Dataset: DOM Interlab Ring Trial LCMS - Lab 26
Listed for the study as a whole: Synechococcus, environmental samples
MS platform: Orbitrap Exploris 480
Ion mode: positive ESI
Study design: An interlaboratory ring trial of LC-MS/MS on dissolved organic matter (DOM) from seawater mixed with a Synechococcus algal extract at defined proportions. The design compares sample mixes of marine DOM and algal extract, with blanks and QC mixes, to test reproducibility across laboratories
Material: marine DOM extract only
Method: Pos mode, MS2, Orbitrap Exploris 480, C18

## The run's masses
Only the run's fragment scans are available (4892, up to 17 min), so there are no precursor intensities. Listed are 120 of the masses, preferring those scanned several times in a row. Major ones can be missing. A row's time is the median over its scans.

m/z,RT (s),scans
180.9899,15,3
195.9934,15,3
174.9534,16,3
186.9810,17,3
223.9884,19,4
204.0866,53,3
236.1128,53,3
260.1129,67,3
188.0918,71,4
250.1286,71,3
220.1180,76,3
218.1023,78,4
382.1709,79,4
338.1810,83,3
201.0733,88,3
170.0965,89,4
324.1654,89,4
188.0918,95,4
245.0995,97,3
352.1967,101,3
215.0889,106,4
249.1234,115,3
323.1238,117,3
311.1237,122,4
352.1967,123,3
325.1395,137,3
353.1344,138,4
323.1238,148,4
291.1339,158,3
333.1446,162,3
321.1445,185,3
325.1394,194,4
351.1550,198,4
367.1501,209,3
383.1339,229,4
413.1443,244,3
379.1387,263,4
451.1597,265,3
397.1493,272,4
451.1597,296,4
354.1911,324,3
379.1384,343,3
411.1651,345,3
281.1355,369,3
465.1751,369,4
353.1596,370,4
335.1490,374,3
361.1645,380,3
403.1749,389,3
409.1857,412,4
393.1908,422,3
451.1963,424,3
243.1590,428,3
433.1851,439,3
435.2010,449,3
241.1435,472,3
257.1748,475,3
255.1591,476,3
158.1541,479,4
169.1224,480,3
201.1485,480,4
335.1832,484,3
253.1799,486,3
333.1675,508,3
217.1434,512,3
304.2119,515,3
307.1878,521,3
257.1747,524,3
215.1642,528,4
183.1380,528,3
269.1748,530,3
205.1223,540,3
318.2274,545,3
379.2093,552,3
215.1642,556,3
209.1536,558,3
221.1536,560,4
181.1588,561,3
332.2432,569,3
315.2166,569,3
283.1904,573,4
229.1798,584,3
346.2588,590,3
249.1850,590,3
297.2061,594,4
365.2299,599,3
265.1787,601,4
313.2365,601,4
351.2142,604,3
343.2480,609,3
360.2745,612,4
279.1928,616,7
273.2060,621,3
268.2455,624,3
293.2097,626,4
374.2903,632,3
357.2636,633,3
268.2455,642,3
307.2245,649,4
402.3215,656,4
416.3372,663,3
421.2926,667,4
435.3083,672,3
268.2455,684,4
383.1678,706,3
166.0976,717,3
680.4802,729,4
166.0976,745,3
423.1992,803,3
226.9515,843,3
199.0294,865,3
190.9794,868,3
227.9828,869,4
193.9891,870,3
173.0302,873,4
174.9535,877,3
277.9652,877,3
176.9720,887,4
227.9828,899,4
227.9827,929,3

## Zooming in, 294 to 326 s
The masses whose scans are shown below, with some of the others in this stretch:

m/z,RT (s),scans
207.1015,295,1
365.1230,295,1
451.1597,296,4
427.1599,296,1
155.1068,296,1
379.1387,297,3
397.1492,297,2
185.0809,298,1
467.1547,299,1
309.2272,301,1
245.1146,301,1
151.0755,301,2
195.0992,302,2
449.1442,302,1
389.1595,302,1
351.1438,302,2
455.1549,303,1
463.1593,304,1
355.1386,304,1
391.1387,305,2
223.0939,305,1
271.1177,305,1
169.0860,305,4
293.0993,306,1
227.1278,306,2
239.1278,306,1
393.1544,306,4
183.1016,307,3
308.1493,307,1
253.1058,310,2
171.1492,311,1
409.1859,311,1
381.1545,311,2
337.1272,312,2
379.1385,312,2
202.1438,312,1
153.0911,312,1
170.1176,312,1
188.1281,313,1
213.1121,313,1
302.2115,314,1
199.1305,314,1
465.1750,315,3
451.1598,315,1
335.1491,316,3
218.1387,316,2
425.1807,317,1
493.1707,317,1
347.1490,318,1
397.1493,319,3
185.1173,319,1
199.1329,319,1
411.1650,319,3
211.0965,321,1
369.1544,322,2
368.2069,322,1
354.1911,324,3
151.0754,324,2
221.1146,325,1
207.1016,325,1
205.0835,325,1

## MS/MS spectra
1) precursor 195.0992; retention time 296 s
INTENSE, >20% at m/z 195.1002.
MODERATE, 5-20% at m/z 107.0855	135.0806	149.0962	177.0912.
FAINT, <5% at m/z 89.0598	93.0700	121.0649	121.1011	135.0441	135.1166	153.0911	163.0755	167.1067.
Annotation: C9H16NaO3+; most likely C9H16O3 as [M+Na]+. No structure assigned. This scan alone may not settle the call. (p = 0.73)

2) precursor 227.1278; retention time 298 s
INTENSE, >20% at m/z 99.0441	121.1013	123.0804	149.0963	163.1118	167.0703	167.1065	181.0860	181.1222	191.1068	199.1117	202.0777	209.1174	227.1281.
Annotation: Precursor loses H2O to 209.1174, 2 H2O to 191.1068, C2H4O2 to 167.1065, CH2O2 + H2O to 163.1118. C12H19O4+; most likely C12H18O4 as [M+H]+. No structure assigned. (p = 0.92)

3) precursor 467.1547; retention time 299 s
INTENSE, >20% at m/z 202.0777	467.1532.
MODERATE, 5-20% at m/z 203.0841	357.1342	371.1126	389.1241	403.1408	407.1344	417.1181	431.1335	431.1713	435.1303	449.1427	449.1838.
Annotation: Precursor loses C2H4O2 to 407.1344. Tentative composition C22H27O11+. (p = 0.55)

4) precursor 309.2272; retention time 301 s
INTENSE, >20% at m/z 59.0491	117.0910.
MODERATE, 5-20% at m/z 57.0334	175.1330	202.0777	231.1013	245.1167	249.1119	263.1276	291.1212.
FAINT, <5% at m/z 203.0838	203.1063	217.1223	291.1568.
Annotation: Tentatively PPG (5), CC(O)COC(C)COC(C)COC(C)COC(C)CO or a related isomer (C15H32O6, [M+H]+). This spectrum alone may not be enough to confirm it. (p = 0.51).
Ranked candidates for C15H32O6 [M+H]+:
  PPG (5), CC(O)COC(C)COC(C)COC(C)COC(C)CO: 31%
  something else: 69%

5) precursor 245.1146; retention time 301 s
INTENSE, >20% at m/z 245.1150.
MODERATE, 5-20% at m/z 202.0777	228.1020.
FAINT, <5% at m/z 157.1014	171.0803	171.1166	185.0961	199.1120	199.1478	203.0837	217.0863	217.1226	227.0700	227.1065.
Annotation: No confident formula. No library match.

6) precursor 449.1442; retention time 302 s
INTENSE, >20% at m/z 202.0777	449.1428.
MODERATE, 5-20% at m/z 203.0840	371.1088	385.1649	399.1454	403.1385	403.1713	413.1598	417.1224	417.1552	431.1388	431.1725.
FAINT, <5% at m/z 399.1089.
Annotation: Precursor loses CH2O2 to 403.1385. No confident formula. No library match.

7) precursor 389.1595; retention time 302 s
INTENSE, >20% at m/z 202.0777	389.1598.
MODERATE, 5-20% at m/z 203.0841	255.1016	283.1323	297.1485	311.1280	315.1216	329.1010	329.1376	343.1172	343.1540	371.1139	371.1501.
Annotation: Composition C21H25O7+; not identified further. (p = 0.99)

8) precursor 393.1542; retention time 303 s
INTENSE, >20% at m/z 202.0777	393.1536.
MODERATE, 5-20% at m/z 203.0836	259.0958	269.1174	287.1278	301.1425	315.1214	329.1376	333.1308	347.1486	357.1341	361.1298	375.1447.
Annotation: Composition C20H25O8+; not identified further. (p = 1.00)

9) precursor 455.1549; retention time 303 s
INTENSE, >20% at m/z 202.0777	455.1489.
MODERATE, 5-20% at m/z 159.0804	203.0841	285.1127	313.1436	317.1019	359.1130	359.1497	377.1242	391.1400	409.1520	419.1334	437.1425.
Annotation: Tentative composition C21H27O11+. This scan alone may not settle the call. (p = 0.83)

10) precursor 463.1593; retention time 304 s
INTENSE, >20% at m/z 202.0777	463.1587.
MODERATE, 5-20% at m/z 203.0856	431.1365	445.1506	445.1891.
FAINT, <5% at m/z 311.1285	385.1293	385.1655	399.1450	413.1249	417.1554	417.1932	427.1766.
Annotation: Ion C23H27O10+; neutral C23H26O10, RDBE 11; structure open.

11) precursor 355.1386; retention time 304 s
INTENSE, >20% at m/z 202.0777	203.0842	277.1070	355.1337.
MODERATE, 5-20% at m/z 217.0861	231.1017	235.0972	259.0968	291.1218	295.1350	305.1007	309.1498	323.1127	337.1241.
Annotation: C17H23O8+; most likely C17H22O8 as [M+H]+. No structure assigned. (p = 0.92)

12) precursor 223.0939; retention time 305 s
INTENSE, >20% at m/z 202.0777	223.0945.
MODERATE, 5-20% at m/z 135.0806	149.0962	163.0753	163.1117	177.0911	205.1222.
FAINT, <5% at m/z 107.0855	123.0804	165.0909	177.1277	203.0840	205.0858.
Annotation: C10H16NaO4+; most likely C10H16O4 as [M+Na]+. No structure assigned.

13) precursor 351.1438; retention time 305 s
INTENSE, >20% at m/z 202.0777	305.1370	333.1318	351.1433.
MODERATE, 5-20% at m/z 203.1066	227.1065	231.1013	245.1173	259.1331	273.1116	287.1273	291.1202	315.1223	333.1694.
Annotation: Precursor loses 2 H2O to 315.1223, CH2O2 + H2O to 287.1273. C18H23O7+; most likely C18H22O7 as [M+H]+. No structure assigned. (p = 0.85)

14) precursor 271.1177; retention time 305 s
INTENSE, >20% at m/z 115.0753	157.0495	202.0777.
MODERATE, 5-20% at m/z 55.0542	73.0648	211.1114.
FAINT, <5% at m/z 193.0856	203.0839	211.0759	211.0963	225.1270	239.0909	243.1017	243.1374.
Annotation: C13H19O6+; most likely C13H18O6 as [M+H]+. No structure assigned. (p = 0.86)

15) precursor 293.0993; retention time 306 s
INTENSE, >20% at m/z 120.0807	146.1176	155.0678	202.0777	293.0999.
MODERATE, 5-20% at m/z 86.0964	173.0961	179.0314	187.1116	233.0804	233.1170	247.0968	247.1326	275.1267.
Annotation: Elutes with scan 14, and the two masses fit one molecule, C13H18O6, as [M+H]+ there and [M+Na]+ here. Going by this scan only: Small ions: 146.1176 C7H16NO2+, 120.0807 C8H10N+, 86.0964 C5H12N+. Commonly read as 120.0807 (phenylalanine immonium), though other structures fit. No confident formula. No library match.

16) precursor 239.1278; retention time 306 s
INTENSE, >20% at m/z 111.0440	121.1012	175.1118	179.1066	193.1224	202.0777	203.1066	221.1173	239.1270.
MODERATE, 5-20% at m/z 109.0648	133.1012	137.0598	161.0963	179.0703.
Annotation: Precursor loses H2O to 221.1173, 2 H2O to 203.1066, CH2O2 to 193.1224, CH2O2 + H2O to 175.1118. Composition C13H19O4+; not identified further. (p = 1.00)

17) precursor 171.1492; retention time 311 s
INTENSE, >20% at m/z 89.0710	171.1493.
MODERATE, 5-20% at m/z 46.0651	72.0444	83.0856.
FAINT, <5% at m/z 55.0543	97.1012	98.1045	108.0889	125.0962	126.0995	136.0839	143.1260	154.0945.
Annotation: C9H19N2O+; most likely C9H18N2O as [M+H]+. No structure assigned. (p = 0.93).
Ranked candidates for C9H18N2O [M+H]+:
  3-Cyclohexyl-1,1-dimethylurea, CN(C)C(=O)NC1CCCCC1: 42%
  something else: 58%

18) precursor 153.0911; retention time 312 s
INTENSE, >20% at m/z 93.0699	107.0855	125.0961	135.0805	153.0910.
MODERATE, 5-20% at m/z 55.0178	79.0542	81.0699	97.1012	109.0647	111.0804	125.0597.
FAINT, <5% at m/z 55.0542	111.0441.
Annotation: Composition C9H13O2+; not identified further. (p = 1.00)

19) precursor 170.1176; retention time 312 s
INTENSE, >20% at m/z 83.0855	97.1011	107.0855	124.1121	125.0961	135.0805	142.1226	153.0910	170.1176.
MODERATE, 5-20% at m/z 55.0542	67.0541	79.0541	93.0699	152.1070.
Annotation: Composition C9H16NO2+; not identified further. (p = 1.00)

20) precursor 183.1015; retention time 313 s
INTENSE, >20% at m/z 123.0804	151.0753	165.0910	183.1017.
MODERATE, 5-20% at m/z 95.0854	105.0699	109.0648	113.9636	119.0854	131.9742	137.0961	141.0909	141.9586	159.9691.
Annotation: Composition C10H15O3+; not identified further. (p = 0.98)

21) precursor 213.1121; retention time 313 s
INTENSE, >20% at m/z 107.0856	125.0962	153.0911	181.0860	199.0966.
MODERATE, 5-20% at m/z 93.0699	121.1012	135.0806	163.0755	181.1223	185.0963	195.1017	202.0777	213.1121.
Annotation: Composition C11H17O4+; not identified further. (p = 1.00)

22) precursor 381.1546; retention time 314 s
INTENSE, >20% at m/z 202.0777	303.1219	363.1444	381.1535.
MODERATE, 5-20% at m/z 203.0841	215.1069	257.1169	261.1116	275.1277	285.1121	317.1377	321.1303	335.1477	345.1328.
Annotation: C19H25O8+; most likely C19H24O8 as [M+H]+. No structure assigned. (p = 0.94)

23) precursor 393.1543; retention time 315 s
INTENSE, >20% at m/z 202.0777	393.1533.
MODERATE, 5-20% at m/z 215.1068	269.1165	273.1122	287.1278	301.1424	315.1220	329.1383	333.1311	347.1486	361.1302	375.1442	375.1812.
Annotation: Composition C20H25O8+; not identified further. (p = 1.00)

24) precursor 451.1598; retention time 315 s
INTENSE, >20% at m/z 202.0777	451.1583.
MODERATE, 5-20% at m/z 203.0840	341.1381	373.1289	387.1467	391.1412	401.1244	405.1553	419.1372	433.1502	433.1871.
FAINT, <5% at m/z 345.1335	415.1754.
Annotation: Composition C22H27O10+; not identified further. (p = 0.91)

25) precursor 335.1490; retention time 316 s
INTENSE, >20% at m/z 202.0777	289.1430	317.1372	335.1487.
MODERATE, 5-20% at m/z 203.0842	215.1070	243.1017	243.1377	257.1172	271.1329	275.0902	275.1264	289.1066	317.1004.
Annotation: Precursor loses CH2O2 to 289.1430, C2H6O to 289.1066, CH2O2 + H2O to 271.1329. C18H23O6+; most likely C18H22O6 as [M+H]+. No structure assigned. (p = 0.76)

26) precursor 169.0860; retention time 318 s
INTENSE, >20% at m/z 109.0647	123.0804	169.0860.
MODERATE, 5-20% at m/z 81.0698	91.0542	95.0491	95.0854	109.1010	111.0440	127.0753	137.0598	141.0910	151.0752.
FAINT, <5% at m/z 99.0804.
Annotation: Composition C9H13O3+; not identified further. (p = 1.00).
Ranked candidates for C9H12O3 [M+H]+:
  3-methyl-2-(3-oxobutyl)-2H-furan-5-one, CC(=O)CCC1OC(=O)C=C1C: 9%
  Epoxyoxophorone, CC1(C)CC(=O)C2OC2(C)C1=O: 4%
  2-(3-oxobutyl)cyclopentane-1,3-dione, CC(=O)CCC1C(=O)CCC1=O: 3%
  CC(=O)CCC1=C(C)COC1=O (in silico): 3%
  something else: 81%

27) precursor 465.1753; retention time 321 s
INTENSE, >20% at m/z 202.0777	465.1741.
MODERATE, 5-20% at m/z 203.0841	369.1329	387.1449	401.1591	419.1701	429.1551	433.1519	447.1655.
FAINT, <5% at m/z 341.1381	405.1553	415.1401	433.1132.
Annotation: Tentative composition C23H29O10+. (p = 0.75)

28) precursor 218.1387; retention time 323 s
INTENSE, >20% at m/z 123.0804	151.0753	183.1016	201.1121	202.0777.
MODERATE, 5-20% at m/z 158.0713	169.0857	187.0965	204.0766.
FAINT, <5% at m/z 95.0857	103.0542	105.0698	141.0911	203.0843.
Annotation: Composition C10H20NO4+; not identified further. (p = 1.00)

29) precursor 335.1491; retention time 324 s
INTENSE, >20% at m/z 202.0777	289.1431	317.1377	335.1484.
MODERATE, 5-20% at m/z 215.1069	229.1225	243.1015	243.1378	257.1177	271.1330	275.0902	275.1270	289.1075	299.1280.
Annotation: Composition C18H23O6+; not identified further. (p = 0.99)

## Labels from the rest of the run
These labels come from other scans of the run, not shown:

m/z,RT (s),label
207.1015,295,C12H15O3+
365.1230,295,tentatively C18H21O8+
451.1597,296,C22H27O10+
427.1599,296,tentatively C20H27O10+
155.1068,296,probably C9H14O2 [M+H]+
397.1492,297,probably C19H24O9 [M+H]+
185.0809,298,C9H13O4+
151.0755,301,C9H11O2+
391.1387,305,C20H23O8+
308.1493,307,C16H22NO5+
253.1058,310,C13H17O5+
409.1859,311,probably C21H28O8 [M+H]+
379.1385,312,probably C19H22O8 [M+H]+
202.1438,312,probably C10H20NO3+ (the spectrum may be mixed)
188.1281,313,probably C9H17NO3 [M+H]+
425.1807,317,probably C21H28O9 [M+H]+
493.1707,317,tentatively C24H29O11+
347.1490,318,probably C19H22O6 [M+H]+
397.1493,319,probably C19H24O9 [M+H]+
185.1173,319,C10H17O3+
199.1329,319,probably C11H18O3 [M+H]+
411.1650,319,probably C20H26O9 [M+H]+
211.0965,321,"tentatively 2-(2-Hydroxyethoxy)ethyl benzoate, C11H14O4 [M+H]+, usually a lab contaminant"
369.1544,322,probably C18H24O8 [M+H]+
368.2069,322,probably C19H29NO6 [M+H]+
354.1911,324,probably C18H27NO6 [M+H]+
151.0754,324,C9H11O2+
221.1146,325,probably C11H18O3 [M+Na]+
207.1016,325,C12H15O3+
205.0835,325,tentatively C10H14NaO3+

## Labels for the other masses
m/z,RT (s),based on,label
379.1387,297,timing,probably [M+H-H2O]+ of the molecule that gives 397.1492 (C19H24O9)
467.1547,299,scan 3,tentatively C22H27O11+
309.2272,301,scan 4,"tentatively PPG (5) or an isomer, C15H32O6 [M+H]+, usually a lab contaminant"
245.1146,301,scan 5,unassigned
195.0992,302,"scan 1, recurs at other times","probably C9H16O3 [M+Na]+ (perhaps background, or a peak's tail)"
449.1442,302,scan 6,unassigned
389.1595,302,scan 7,C21H25O7+
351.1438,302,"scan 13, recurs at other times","probably C18H22O7 [M+H]+ (perhaps background, or a peak's tail)"
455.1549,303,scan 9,tentatively C21H27O11+
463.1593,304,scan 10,C23H27O10+
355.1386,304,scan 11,probably C17H22O8 [M+H]+
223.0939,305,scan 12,probably C10H16O4 [M+Na]+
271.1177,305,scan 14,probably C13H18O6 [M+H]+
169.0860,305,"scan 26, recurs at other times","C9H13O3+ (perhaps background, or a peak's tail)"
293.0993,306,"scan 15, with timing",probably [M+Na]+ of the molecule that gives 271.1177 (C13H18O6)
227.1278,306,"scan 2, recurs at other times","probably C12H18O4 [M+H]+ (perhaps background, or a peak's tail)"
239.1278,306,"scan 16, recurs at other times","C13H19O4+ (perhaps background, or a peak's tail)"
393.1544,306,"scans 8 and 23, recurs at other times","C20H25O8+ (perhaps background, or a peak's tail)"
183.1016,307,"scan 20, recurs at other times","C10H15O3+ (perhaps background, or a peak's tail)"
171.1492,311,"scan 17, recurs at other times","probably C9H18N2O [M+H]+ (perhaps background, or a peak's tail)"
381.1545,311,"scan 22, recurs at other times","probably C19H24O8 [M+H]+ (perhaps background, or a peak's tail)"
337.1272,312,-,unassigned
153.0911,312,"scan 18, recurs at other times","C9H13O2+ (perhaps background, or a peak's tail)"
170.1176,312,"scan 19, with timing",probably [M+H-H2O]+ of the molecule that gives 188.1281 (C9H17NO3)
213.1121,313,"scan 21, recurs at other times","C11H17O4+ (perhaps background, or a peak's tail)"
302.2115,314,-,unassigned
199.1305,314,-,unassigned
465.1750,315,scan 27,tentatively C23H29O10+
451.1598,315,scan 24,C22H27O10+
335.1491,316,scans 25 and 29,probably C18H22O6 [M+H]+
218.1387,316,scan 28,C10H20NO4+

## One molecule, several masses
- At 297 s, 2 masses probably come from one molecule, C19H24O9: 397.1492 [M+H]+ and 379.1387 [M+H-H2O]+.
- At 305 s, 2 masses probably come from one molecule, C13H18O6: 271.1177 [M+H]+ and 293.0993 [M+Na]+.
- At 313 s, 2 masses probably come from one molecule, C9H17NO3: 188.1281 [M+H]+ and 170.1176 [M+H-H2O]+.